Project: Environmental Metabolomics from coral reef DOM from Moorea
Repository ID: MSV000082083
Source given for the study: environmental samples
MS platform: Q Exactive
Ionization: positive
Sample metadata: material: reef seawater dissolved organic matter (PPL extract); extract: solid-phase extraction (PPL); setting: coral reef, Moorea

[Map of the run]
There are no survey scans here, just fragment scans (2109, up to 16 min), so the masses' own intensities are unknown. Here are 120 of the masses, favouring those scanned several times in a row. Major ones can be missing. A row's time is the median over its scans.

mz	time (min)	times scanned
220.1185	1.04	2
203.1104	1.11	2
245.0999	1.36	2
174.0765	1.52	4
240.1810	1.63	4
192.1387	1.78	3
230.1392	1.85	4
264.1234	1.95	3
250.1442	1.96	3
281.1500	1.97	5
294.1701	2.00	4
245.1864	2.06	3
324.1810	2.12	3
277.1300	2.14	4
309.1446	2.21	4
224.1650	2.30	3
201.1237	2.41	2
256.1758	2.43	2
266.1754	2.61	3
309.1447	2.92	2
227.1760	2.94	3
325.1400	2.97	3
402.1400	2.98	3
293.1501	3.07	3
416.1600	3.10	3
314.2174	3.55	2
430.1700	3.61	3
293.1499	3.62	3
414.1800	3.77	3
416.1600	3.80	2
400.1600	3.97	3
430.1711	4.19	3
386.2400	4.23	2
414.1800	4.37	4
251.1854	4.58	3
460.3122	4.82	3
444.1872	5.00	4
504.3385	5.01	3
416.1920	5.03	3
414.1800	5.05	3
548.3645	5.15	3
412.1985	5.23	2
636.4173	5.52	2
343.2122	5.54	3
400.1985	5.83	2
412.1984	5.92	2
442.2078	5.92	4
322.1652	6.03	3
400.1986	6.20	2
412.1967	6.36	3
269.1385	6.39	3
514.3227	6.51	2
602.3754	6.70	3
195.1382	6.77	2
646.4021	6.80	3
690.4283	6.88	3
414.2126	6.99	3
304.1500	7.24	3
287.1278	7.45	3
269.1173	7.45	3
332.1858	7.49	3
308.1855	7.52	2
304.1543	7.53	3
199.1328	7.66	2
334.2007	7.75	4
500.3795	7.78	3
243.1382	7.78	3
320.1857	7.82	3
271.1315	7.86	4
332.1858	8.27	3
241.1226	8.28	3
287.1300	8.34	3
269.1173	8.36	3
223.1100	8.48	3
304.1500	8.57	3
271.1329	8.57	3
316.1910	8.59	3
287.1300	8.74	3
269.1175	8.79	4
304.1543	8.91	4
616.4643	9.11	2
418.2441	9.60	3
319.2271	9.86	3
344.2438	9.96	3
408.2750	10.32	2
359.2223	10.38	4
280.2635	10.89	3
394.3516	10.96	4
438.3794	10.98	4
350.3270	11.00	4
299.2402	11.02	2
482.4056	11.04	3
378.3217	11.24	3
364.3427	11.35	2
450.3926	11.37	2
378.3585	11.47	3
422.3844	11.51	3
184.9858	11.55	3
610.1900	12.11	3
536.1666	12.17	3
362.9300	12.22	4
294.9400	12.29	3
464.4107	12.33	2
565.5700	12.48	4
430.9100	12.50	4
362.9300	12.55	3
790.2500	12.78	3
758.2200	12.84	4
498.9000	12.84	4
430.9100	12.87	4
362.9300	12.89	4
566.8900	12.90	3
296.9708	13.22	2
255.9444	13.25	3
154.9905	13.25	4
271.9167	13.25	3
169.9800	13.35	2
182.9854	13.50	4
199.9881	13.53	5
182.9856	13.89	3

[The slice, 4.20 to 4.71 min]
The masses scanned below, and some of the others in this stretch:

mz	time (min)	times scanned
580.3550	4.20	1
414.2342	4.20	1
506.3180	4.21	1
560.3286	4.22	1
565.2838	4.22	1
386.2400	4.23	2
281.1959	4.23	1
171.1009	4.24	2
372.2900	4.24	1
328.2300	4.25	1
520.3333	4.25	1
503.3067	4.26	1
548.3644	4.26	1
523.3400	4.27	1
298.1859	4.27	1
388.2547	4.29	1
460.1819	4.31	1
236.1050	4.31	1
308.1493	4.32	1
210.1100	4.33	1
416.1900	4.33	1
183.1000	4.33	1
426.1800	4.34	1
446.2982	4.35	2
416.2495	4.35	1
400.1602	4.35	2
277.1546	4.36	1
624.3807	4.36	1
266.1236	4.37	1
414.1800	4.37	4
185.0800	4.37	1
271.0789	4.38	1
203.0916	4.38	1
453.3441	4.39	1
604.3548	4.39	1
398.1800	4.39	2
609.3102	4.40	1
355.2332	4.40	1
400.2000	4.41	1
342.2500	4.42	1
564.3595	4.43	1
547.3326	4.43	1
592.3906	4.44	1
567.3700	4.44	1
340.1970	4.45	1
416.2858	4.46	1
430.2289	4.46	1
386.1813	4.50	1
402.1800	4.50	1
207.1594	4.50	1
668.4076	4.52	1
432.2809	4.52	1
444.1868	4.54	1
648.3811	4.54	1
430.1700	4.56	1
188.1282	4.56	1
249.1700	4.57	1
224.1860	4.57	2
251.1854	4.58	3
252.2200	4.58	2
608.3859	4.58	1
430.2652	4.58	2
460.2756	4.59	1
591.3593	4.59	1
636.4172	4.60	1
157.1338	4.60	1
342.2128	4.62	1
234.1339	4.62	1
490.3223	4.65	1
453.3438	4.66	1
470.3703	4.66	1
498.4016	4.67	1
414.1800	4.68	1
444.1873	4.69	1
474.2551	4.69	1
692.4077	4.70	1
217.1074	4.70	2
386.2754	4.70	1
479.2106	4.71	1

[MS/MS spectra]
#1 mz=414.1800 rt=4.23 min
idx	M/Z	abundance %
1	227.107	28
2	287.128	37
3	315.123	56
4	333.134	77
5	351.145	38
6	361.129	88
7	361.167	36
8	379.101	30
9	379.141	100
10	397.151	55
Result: Likely metal adduct ion. Confidence 0.74.

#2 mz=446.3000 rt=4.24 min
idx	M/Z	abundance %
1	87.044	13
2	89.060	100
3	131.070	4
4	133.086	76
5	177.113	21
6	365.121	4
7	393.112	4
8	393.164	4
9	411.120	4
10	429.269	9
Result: By mass alone: 133.086 C6H13O3+, 89.060 C4H9O2+, 87.044 C4H7O2+. Often a marker: 133.086 (polyethylene glycol unit), 89.060 (polyethylene glycol unit); isomers are possible. No confident formula. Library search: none.

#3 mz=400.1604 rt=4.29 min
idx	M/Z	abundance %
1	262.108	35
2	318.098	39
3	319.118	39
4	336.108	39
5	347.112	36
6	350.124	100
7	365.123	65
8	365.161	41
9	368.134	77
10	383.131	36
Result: Tentative composition C18H26NO9+. Confidence 0.81.
Peak formulas, by exact mass: 262.108 C14H16NO4+; 318.098 C16H16NO6+; 319.118 C17H19O6+; 336.108 C16H18NO7+; 347.112 C18H19O7+ (2 H2O + NH3 lost); 350.124 C17H20NO7+; 365.123 C18H21O8+ (H2O + NH3 lost); 368.134 C17H22NO8+ (CH4O lost)

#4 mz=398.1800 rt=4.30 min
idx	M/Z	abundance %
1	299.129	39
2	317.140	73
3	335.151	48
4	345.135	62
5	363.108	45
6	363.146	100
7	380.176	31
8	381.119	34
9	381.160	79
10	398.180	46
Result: Likely formula C19H24O8 ([M+NH4]+, ion C19H28NO8+).

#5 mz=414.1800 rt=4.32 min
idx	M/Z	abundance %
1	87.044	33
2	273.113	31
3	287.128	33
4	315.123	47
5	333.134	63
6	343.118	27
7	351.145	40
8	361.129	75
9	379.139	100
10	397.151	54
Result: Likely metal adduct ion. Confidence 0.74.

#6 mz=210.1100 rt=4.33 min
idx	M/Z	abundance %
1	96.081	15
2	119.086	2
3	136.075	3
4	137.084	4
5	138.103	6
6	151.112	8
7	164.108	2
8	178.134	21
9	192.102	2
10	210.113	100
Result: By mass alone: 138.103 C7H12N3+, 136.075 C8H10NO+, 96.081 C6H10N+. No confident formula. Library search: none.

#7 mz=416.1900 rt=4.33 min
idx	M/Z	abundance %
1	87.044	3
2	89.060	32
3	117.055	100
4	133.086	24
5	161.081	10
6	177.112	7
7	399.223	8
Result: Tentative composition C19H30NO9+. Confidence 0.56.
Chance of each structure for C19H26O9 [M+NH4]+: 0.31 COC(=O)COCCOCCOCCOCCOC(=O)C(=O)c1ccccc1; 0.69 none of these
Peak formulas, by exact mass: 89.060 C4H9O2+; 117.055 C5H9O3+; 133.086 C6H13O3+; 161.081 C7H13O4+; 177.112 C8H17O4+

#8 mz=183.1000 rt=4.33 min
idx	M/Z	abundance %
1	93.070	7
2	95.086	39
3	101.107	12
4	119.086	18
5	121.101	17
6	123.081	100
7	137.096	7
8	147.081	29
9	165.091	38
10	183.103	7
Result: By mass alone: 165.091 C10H13O2+, 137.096 C9H13O+, 123.081 C8H11O+, 121.101 C9H13+, 119.086 C9H11+, 101.107 C5H13N2+, 95.086 C7H11+, 93.070 C7H9+. No confident formula. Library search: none.

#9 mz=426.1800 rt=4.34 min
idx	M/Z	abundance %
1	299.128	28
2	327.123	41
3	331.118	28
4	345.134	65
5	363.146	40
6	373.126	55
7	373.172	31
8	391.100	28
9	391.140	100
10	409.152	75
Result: Precursor loses NH3 to 409.152. No confident formula. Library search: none.

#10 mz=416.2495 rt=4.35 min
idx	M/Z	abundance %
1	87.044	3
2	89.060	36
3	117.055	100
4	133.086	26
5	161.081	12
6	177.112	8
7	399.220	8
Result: [M+NH4]+ of C17H34O10; a weak lead is COC(=O)COCCOCCOCCOCCOCCOCCOCCO or something close to it. Confidence 0.52. Class: Carboxylic acids and derivatives.
Chance of each structure for C17H34O10 [M+NH4]+: 0.38 COC(=O)COCCOCCOCCOCCOCCOCCOCCO; 0.62 none of these
Peak formulas, by exact mass: 89.060 C4H9O2+; 117.055 C5H9O3+; 133.086 C6H13O3+; 161.081 C7H13O4+; 177.112 C8H17O4+

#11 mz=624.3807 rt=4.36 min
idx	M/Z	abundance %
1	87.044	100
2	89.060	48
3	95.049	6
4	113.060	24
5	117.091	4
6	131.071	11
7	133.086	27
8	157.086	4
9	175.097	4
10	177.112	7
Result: The ion is C26H58NO15+. This ion alone may not settle the call. Confidence 0.92.
Peak formulas, by exact mass: 87.044 C4H7O2+; 89.060 C4H9O2+; 95.049 C6H7O+; 113.060 C6H9O2+; 117.091 C6H13O2+; 131.071 C6H11O3+; 133.086 C6H13O3+; 157.086 C8H13O3+; 177.112 C8H17O4+

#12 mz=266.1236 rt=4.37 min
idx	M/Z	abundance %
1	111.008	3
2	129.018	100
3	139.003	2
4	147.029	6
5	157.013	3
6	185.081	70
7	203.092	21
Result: Tentatively 2-(2-butoxy-2-oxoethyl)-2-hydroxybutanedioic acid, CCCCOC(=O)CC(O)(CC(=O)O)C(=O)O (C10H16O7, [M+NH4]+). Confidence 0.60. Class: Carboxylic acids and derivatives.
Chance of each structure for C10H16O7 [M+NH4]+: 0.60 2-(2-butoxy-2-oxoethyl)-2-hydroxybutanedioic acid, CCCCOC(=O)CC(O)(CC(=O)O)C(=O)O; 0.40 none of these
Peak formulas, by exact mass: 129.018 C5H5O4+; 147.029 C5H7O5+; 185.081 C9H13O4+; 203.092 C9H15O5+ (CH5NO2 lost)

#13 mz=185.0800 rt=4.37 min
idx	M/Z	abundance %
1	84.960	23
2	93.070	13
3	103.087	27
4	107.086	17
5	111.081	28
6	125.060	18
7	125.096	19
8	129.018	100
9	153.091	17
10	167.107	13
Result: Precursor loses C4H8 to 129.018, C2H4O2 to 125.060, C2H2O3 to 111.081. By mass alone: 153.091 C9H13O2+, 129.018 C5H5O4+, 125.096 C8H13O+, 125.060 C7H9O2+, 111.081 C7H11O+, 107.086 C8H11+, 103.087 C4H11N2O+, 93.070 C7H9+. No confident formula. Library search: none.

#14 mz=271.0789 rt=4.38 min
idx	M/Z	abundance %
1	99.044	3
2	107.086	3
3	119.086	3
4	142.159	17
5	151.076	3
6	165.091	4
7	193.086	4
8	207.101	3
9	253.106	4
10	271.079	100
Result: Elutes with scan 12, and together they fit one molecule, C10H16O7, as [M+NH4]+ there and [M+Na]+ here. The ion is then C10H16NaO7+.

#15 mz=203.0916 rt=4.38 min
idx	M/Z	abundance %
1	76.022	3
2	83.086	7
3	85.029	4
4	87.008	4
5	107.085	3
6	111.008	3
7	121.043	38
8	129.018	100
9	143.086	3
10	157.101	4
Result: Likely formula C9H14O5 ([M+H]+, ion C9H15O5+). Confidence 0.97.
Peak formulas, by exact mass: 83.086 C6H11+; 129.018 C5H5O4+ (C4H10O lost)

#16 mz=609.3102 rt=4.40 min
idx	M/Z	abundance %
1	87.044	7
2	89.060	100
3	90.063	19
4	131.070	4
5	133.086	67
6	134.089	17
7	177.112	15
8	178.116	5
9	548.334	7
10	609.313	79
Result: Likely formula C26H50O14 ([M+Na]+, ion C26H50NaO14+). This ion alone may not settle the call. Confidence 0.90.
Peak formulas, by exact mass: 87.044 C4H7O2+; 89.060 C4H9O2+; 131.070 C6H11O3+; 133.086 C6H13O3+; 177.112 C8H17O4+; 609.313 C26H50NaO14+ precursor

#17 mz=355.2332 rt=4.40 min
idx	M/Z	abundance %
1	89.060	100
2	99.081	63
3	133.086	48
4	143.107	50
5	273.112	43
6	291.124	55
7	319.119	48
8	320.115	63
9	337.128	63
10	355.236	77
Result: By mass alone: 143.107 C8H15O2+, 133.086 C6H13O3+, 99.081 C6H11O+, 89.060 C4H9O2+. Often a marker: 133.086 (polyethylene glycol unit), 89.060 (polyethylene glycol unit); isomers are possible. No confident formula. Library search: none.

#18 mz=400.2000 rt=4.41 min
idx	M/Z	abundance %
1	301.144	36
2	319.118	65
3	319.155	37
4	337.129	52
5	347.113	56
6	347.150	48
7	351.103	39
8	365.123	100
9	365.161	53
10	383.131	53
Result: No confident formula. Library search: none.

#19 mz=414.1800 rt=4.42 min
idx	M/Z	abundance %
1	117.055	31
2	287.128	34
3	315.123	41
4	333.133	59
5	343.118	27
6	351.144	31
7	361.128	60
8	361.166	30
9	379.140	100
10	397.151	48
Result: Likely metal adduct ion. Confidence 0.74.

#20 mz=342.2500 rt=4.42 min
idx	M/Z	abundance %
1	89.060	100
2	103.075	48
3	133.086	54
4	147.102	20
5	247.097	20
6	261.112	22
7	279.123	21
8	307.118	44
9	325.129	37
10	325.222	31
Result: By mass alone: 133.086 C6H13O3+, 103.075 C5H11O2+, 89.060 C4H9O2+. Often a marker: 133.086 (polyethylene glycol unit), 89.060 (polyethylene glycol unit); isomers are possible. No confident formula. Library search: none.

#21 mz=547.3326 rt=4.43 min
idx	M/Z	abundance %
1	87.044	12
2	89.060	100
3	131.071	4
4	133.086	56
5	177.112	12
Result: [M+H]+ of C24H50O13, probably dodecaethylene glycol, OCCOCCOCCOCCOCCOCCOCCOCCOCCOCCOCCOCCO. Confidence 0.84. Class: Organooxygen compounds.
Chance of each structure for C24H50O13 [M+H]+: 0.84 dodecaethylene glycol, OCCOCCOCCOCCOCCOCCOCCOCCOCCOCCOCCOCCO; 0.16 none of these
Peak formulas, by exact mass: 87.044 C4H7O2+; 89.060 C4H9O2+ (piece *CCOCCO); 133.086 C6H13O3+ (piece *CCOCCOCCO); 177.112 C8H17O4+ (piece *CCOCCOCCOCCO)

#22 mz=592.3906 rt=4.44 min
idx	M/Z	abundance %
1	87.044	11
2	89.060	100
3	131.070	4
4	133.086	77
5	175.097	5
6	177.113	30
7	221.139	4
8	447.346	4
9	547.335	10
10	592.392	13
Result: Likely formula C26H54O13 ([M+NH4]+, ion C26H58NO13+). Confidence 0.77. Class: Organooxygen compounds.
Chance of each structure for C26H54O13 [M+NH4]+: 0.43 CCOCCOCCOCCOCCOCCOCCOCCOCCOCCOCCOCCOCCO; 0.05 OCCOCCOCCOCCOCCOCCCCOCCOCCOCCOCCOCCOCCO; 0.52 none of these
Peak formulas, by exact mass: 87.044 C4H7O2+; 89.060 C4H9O2+; 131.070 C6H11O3+; 133.086 C6H13O3+; 175.097 C8H15O4+; 177.113 C8H17O4+; 221.139 C10H21O5+; 547.335 C24H51O13+ (C2H7N lost); 592.392 C26H58NO13+ precursor

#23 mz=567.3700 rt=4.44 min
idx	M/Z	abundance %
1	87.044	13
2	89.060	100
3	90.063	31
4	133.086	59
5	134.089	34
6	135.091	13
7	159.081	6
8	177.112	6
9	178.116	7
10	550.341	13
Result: Tentative composition C23H55N2O13+. This ion alone may not settle the call. Confidence 0.56.
Peak formulas, by exact mass: 87.044 C4H7O2+; 89.060 C4H9O2+; 133.086 C6H13O3+; 159.081 C11H11O+; 177.112 C8H17O4+

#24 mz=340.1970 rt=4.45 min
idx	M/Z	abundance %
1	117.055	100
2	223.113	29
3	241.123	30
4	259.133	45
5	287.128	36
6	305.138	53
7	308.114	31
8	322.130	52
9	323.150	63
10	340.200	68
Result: By mass alone: 117.055 C5H9O3+. No confident formula. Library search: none.

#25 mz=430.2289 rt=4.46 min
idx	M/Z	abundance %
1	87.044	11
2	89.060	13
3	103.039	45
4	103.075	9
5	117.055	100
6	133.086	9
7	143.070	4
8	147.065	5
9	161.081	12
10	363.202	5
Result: [M+NH4]+ of C17H32O11, probably COC(=O)COCCOCCOCCOCCOCCOCCOCC(=O)O. Confidence 0.73. Class: Carboxylic acids and derivatives.
Chance of each structure for C17H32O11 [M+NH4]+: 0.73 COC(=O)COCCOCCOCCOCCOCCOCCOCC(=O)O; 0.27 none of these
Peak formulas, by exact mass: 87.044 C4H7O2+; 89.060 C4H9O2+; 103.039 C4H7O3+; 103.075 C5H11O2+; 117.055 C5H9O3+ (piece *CCOCC(=O)OC); 133.086 C6H13O3+; 143.070 C7H11O3+; 147.065 C6H11O4+; 161.081 C7H13O4+ (piece *CCOCCOCC(=O)OC)

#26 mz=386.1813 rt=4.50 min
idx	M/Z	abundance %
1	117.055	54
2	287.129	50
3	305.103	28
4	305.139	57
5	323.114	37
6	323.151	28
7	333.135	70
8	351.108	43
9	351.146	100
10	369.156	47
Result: Likely formula C18H24O8 ([M+NH4]+, ion C18H28NO8+).

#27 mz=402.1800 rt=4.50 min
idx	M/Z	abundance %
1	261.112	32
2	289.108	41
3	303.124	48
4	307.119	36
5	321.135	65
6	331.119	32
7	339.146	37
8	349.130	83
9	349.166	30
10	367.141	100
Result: Likely calcium adduct ion: CaC17H32NO7+. Confidence 0.85.

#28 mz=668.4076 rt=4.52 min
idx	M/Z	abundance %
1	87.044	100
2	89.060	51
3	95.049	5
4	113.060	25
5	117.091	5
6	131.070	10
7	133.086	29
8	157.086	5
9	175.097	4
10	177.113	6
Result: By mass alone: 157.086 C8H13O3+, 133.086 C6H13O3+, 131.070 C6H11O3+, 113.060 C6H9O2+, 95.049 C6H7O+, 89.060 C4H9O2+, 87.044 C4H7O2+. Often a marker: 133.086 (polyethylene glycol unit), 89.060 (polyethylene glycol unit); isomers are possible. No confident formula. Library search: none.

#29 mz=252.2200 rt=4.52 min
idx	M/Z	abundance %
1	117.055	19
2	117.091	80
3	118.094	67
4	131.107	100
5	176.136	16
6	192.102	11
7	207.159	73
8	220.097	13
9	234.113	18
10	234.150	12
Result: No confident formula. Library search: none.

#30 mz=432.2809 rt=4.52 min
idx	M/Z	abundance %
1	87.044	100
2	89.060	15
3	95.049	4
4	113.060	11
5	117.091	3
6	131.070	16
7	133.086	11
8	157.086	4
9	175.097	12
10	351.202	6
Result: [M+NH4]+ of C18H38O10, probably Nonaethylene glycol, OCCOCCOCCOCCOCCOCCOCCOCCOCCO. Confidence 0.79. Class: Organooxygen compounds.
Chance of each structure for C18H38O10 [M+NH4]+: 0.79 Nonaethylene glycol, OCCOCCOCCOCCOCCOCCOCCOCCOCCO; 0.21 none of these
Peak formulas, by exact mass: 87.044 C4H7O2+; 89.060 C4H9O2+ (piece *CCOCCO); 113.060 C6H9O2+; 131.070 C6H11O3+; 133.086 C6H13O3+ (piece *CCOCCOCCO); 175.097 C8H15O4+; 351.202 C16H31O8+

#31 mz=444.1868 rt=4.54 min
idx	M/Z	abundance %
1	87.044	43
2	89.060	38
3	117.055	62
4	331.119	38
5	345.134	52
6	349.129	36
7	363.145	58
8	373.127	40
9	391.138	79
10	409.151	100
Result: Likely formula C20H26O10 ([M+NH4]+, ion C20H30NO10+). Confidence 0.95.
Peak formulas, by exact mass: 87.044 C4H7O2+; 89.060 C4H9O2+; 117.055 C5H9O3+; 331.119 C18H19O6+; 345.134 C19H21O6+; 349.129 C18H21O7+; 363.145 C19H23O7+; 391.138 C20H23O8+ (2 H2O + NH3 lost)

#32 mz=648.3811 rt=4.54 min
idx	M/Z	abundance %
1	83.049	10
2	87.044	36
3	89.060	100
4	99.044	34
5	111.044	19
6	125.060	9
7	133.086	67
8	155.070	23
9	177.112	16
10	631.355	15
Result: Likely formula C28H54O15 ([M+NH4]+, ion C28H58NO15+). Confidence 0.97.
Chance of each structure for C28H54O15 [M+NH4]+: 0.14 OCCOCCOCCOCCOCCOCCOC1COC2C(OCCOCCOCCOCCOCCO)COC12 (in silico); 0.86 none of these
Peak formulas, by exact mass: 83.049 C5H7O+; 87.044 C4H7O2+; 89.060 C4H9O2+; 99.044 C5H7O2+; 111.044 C6H7O2+; 125.060 C7H9O2+; 133.086 C6H13O3+; 155.070 C8H11O3+; 177.112 C8H17O4+; 631.355 C28H55O15+ (NH3 lost)

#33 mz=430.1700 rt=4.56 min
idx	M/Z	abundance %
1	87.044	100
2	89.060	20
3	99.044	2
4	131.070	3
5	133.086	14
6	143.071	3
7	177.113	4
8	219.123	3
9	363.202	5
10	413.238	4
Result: Likely formula C19H24O10 ([M+NH4]+, ion C19H28NO10+). This scan alone may not settle the call. Confidence 0.82.
Peak formulas, by exact mass: 87.044 C4H7O2+; 89.060 C4H9O2+; 133.086 C6H13O3+

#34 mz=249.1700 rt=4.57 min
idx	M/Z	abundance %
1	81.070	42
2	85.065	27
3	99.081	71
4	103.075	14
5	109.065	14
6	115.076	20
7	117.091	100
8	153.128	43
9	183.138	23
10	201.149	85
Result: Likely formula C12H24O5 ([M+H]+, ion C12H25O5+). Confidence 0.90.
Peak formulas, by exact mass: 81.070 C6H9+; 85.065 C5H9O+; 99.081 C6H11O+; 103.075 C5H11O2+; 109.065 C7H9O+; 115.076 C6H11O2+; 117.091 C6H13O2+; 153.128 C10H17O+; 183.138 C11H19O2+; 201.149 C11H21O3+ (CH4O2 lost)

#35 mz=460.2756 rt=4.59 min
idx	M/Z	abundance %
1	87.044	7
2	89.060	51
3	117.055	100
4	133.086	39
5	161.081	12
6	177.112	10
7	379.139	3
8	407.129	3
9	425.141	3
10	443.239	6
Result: [M+NH4]+ of C19H38O11, probably COC(=O)COCCOCCOCCOCCOCCOCCOCCOCCO. Confidence 0.72. Class: Carboxylic acids and derivatives.
Chance of each structure for C19H38O11 [M+NH4]+: 0.72 COC(=O)COCCOCCOCCOCCOCCOCCOCCOCCO; 0.05 O=C(O)CCOCCOCCOCCOCCOCCOCCOCCOCCO; 0.23 none of these
Peak formulas, by exact mass: 87.044 C4H7O2+; 89.060 C4H9O2+ (piece *CCOCCO); 117.055 C5H9O3+; 133.086 C6H13O3+ (piece *CCOCCOCCO); 161.081 C7H13O4+; 177.112 C8H17O4+ (piece *CCOCCOCCOCCO)

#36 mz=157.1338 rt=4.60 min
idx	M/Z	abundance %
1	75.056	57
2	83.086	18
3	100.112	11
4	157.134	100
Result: Tentatively 1-cyclohexyl-3-methylurea, CNC(=O)NC1CCCCC1 (C8H16N2O, [M+H]+). Confidence 0.61.
Chance of each structure for C8H16N2O [M+H]+: 0.61 1-cyclohexyl-3-methylurea, CNC(=O)NC1CCCCC1; 0.39 none of these
Peak formulas, by exact mass: 75.056 C2H7N2O+ (C6H10 lost); 83.086 C6H11+ (C2H6N2O lost); 100.112 C6H14N+ (C2H3NO lost); 157.134 C8H17N2O+ precursor

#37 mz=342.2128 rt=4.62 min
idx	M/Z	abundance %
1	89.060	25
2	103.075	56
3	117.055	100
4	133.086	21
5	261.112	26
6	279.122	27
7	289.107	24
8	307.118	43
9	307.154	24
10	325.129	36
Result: By mass alone: 133.086 C6H13O3+, 117.055 C5H9O3+, 103.075 C5H11O2+, 89.060 C4H9O2+. Often a marker: 133.086 (polyethylene glycol unit), 89.060 (polyethylene glycol unit); isomers are possible. No confident formula. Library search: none.

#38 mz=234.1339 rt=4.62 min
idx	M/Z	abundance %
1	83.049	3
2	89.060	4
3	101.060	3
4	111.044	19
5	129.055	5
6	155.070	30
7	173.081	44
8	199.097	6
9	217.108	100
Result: The ion is C10H20NO5+. Confidence 1.00.
Peak formulas, by exact mass: 111.044 C6H7O2+; 129.055 C6H9O3+; 155.070 C8H11O3+; 173.081 C8H13O4+ (C2H7NO lost); 199.097 C10H15O4+ (H2O + NH3 lost); 217.108 C10H17O5+ (NH3 lost)

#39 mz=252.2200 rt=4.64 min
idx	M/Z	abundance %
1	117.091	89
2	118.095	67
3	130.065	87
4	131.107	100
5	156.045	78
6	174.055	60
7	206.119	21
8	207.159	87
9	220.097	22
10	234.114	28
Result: No confident formula. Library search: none.

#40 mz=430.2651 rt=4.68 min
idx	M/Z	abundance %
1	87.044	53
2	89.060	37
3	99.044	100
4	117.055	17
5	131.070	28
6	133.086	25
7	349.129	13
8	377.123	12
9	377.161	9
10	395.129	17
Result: [M+NH4]+ of C18H36O10; a weak lead is COC(=O)CCOCCOCCOCCOCCOCCOCCOCCO or something close to it. Confidence 0.51.
Chance of each structure for C18H36O10 [M+NH4]+: 0.27 COC(=O)CCOCCOCCOCCOCCOCCOCCOCCO; 0.73 none of these
Peak formulas, by exact mass: 87.044 C4H7O2+; 89.060 C4H9O2+; 99.044 C5H7O2+; 117.055 C5H9O3+; 131.070 C6H11O3+; 133.086 C6H13O3+

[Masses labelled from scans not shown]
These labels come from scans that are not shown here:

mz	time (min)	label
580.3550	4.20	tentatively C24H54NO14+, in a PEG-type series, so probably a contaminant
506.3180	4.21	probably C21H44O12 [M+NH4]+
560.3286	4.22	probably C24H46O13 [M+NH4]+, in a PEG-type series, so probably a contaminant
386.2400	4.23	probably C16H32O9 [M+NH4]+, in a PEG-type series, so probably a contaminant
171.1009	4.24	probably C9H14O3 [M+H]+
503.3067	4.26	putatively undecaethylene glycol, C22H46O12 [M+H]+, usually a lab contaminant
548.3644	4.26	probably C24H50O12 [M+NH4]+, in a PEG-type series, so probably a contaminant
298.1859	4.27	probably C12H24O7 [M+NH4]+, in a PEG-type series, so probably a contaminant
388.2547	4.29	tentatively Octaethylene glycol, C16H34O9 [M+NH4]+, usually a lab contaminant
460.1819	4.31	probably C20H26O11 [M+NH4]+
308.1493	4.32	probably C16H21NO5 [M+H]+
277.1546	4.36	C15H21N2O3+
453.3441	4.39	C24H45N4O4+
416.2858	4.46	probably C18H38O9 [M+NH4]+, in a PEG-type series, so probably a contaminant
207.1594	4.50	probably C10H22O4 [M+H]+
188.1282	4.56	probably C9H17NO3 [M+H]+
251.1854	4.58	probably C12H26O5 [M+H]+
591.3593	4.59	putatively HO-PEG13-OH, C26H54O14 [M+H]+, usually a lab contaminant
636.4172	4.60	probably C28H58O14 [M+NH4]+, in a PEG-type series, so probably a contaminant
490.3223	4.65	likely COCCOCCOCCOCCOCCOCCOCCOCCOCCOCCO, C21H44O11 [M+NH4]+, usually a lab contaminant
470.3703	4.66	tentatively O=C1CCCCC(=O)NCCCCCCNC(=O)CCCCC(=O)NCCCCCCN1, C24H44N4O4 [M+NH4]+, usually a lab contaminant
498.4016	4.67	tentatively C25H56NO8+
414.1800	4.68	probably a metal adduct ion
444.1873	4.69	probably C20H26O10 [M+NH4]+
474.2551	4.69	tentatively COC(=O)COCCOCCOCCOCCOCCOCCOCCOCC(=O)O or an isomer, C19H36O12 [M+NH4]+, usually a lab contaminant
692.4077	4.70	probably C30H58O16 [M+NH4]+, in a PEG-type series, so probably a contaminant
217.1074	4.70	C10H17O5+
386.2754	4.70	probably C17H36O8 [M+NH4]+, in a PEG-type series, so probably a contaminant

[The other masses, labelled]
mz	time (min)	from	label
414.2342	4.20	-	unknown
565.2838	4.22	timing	probably [M+Na]+ of the molecule that gives 560.3286 (C24H46O13), in a PEG-type series, so probably a contaminant
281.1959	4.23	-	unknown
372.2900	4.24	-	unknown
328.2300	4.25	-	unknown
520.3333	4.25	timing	probably [M+NH4]+ of the molecule that gives 503.3067 (putatively undecaethylene glycol), usually a lab contaminant
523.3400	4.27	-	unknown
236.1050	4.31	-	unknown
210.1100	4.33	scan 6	unknown
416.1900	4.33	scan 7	tentatively C19H30NO9+
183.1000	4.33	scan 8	unknown
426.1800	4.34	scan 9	unknown
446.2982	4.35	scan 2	unknown
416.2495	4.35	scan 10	tentatively COC(=O)COCCOCCOCCOCCOCCOCCOCCO or an isomer, C17H34O10 [M+NH4]+, usually a lab contaminant
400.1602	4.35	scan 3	tentatively C18H26NO9+
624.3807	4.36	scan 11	probably C26H58NO15+, in a PEG-type series, so probably a contaminant
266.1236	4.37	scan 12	tentatively 2-(2-butoxy-2-oxoethyl)-2-hydroxybutanedioic acid, C10H16O7 [M+NH4]+
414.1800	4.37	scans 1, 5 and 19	probably a metal adduct ion
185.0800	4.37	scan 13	unknown
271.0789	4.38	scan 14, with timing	probably [M+Na]+ of the molecule that gives 266.1236 (C10H16O7)
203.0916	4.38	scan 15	probably C9H14O5 [M+H]+
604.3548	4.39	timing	probably [M+NH4]+ of the molecule that gives 609.3102 (C26H50O14)
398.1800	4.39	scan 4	probably C19H24O8 [M+NH4]+
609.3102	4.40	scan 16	probably C26H50O14 [M+Na]+
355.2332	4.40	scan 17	unknown
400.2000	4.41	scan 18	unknown
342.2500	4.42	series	likely a PEG-type polymer or detergent, in a series 44.026 Da apart in neutral mass
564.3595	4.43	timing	probably [M+NH4]+ of the molecule that gives 547.3326 (likely dodecaethylene glycol), usually a lab contaminant
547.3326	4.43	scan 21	likely dodecaethylene glycol, C24H50O13 [M+H]+, usually a lab contaminant
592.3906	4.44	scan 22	probably C26H54O13 [M+NH4]+, in a PEG-type series, so probably a contaminant
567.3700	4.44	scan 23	tentatively C23H55N2O13+
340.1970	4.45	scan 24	unknown
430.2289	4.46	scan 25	likely COC(=O)COCCOCCOCCOCCOCCOCCOCC(=O)O, C17H32O11 [M+NH4]+, usually a lab contaminant
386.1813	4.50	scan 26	probably C18H24O8 [M+NH4]+
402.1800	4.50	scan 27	probably a calcium adduct ion
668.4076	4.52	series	likely a PEG-type polymer or detergent, in a series 44.026 Da apart in neutral mass
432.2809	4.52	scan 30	likely Nonaethylene glycol, C18H38O10 [M+NH4]+, usually a lab contaminant
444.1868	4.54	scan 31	probably C20H26O10 [M+NH4]+
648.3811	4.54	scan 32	probably C28H54O15 [M+NH4]+, in a PEG-type series, so probably a contaminant
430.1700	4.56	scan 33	probably C19H24O10 [M+NH4]+
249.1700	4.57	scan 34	probably C12H24O5 [M+H]+
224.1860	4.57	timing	probably [M+NH4]+ of the molecule that gives 207.1594 (C10H22O4)
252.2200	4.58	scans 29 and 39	unknown
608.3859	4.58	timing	probably [M+NH4]+ of the molecule that gives 591.3593 (putatively HO-PEG13-OH), usually a lab contaminant
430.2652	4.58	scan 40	tentatively COC(=O)CCOCCOCCOCCOCCOCCOCCOCCO or an isomer, C18H36O10 [M+NH4]+, usually a lab contaminant
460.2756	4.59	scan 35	likely COC(=O)COCCOCCOCCOCCOCCOCCOCCOCCO, C19H38O11 [M+NH4]+, usually a lab contaminant
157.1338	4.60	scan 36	tentatively 1-cyclohexyl-3-methylurea, C8H16N2O [M+H]+, usually a lab contaminant
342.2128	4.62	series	likely a PEG-type polymer or detergent, in a series 44.026 Da apart in neutral mass
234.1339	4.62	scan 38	C10H20NO5+
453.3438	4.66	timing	probably [M+H]+ of the molecule that gives 470.3703 (tentatively O=C1CCCCC(=O)NCCCCCCNC(=O)CCCCC(=O)NCCCCCCN1), usually a lab contaminant
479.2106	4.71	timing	probably [M+Na]+ of the molecule that gives 474.2551 (tentatively COC(=O)COCCOCCOCCOCCOCCOCCOCCOCC(=O)O or an isomer), usually a lab contaminant

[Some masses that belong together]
- At 4.22 min, 2 masses probably come from one molecule, C24H46O13, in a PEG-type series, so probably a contaminant: 560.3286 [M+NH4]+ and 565.2838 [M+Na]+.
- At 4.26 min, 2 masses probably come from one molecule, putatively undecaethylene glycol (C22H46O12), usually a lab contaminant: 503.3067 [M+H]+ and 520.3333 [M+NH4]+.
- At 4.37 min, 2 masses probably come from one molecule, tentatively 2-(2-butoxy-2-oxoethyl)-2-hydroxybutanedioic acid (C10H16O7): 266.1236 [M+NH4]+ and 271.0789 [M+Na]+.
- At 4.40 min, 2 masses probably come from one molecule, C26H50O14: 609.3102 [M+Na]+ and 604.3548 [M+NH4]+.
- At 4.43 min, 2 masses probably come from one molecule, likely dodecaethylene glycol (C24H50O13), usually a lab contaminant: 547.3326 [M+H]+ and 564.3595 [M+NH4]+.
- At 4.50 min, 2 masses probably come from one molecule, C10H22O4: 207.1594 [M+H]+ and 224.1860 [M+NH4]+.
- At 4.59 min, 2 masses probably come from one molecule, putatively HO-PEG13-OH (C26H54O14), usually a lab contaminant: 591.3593 [M+H]+ and 608.3859 [M+NH4]+.
- At 4.66 min, 2 masses probably come from one molecule, tentatively O=C1CCCCC(=O)NCCCCCCNC(=O)CCCCC(=O)NCCCCCCN1 (C24H44N4O4), usually a lab contaminant: 470.3703 [M+NH4]+ and 453.3438 [M+H]+.
- At 4.69 min, 2 masses probably come from one molecule, tentatively COC(=O)COCCOCCOCCOCCOCCOCCOCCOCC(=O)O or an isomer (C19H36O12), usually a lab contaminant: 474.2551 [M+NH4]+ and 479.2106 [M+Na]+.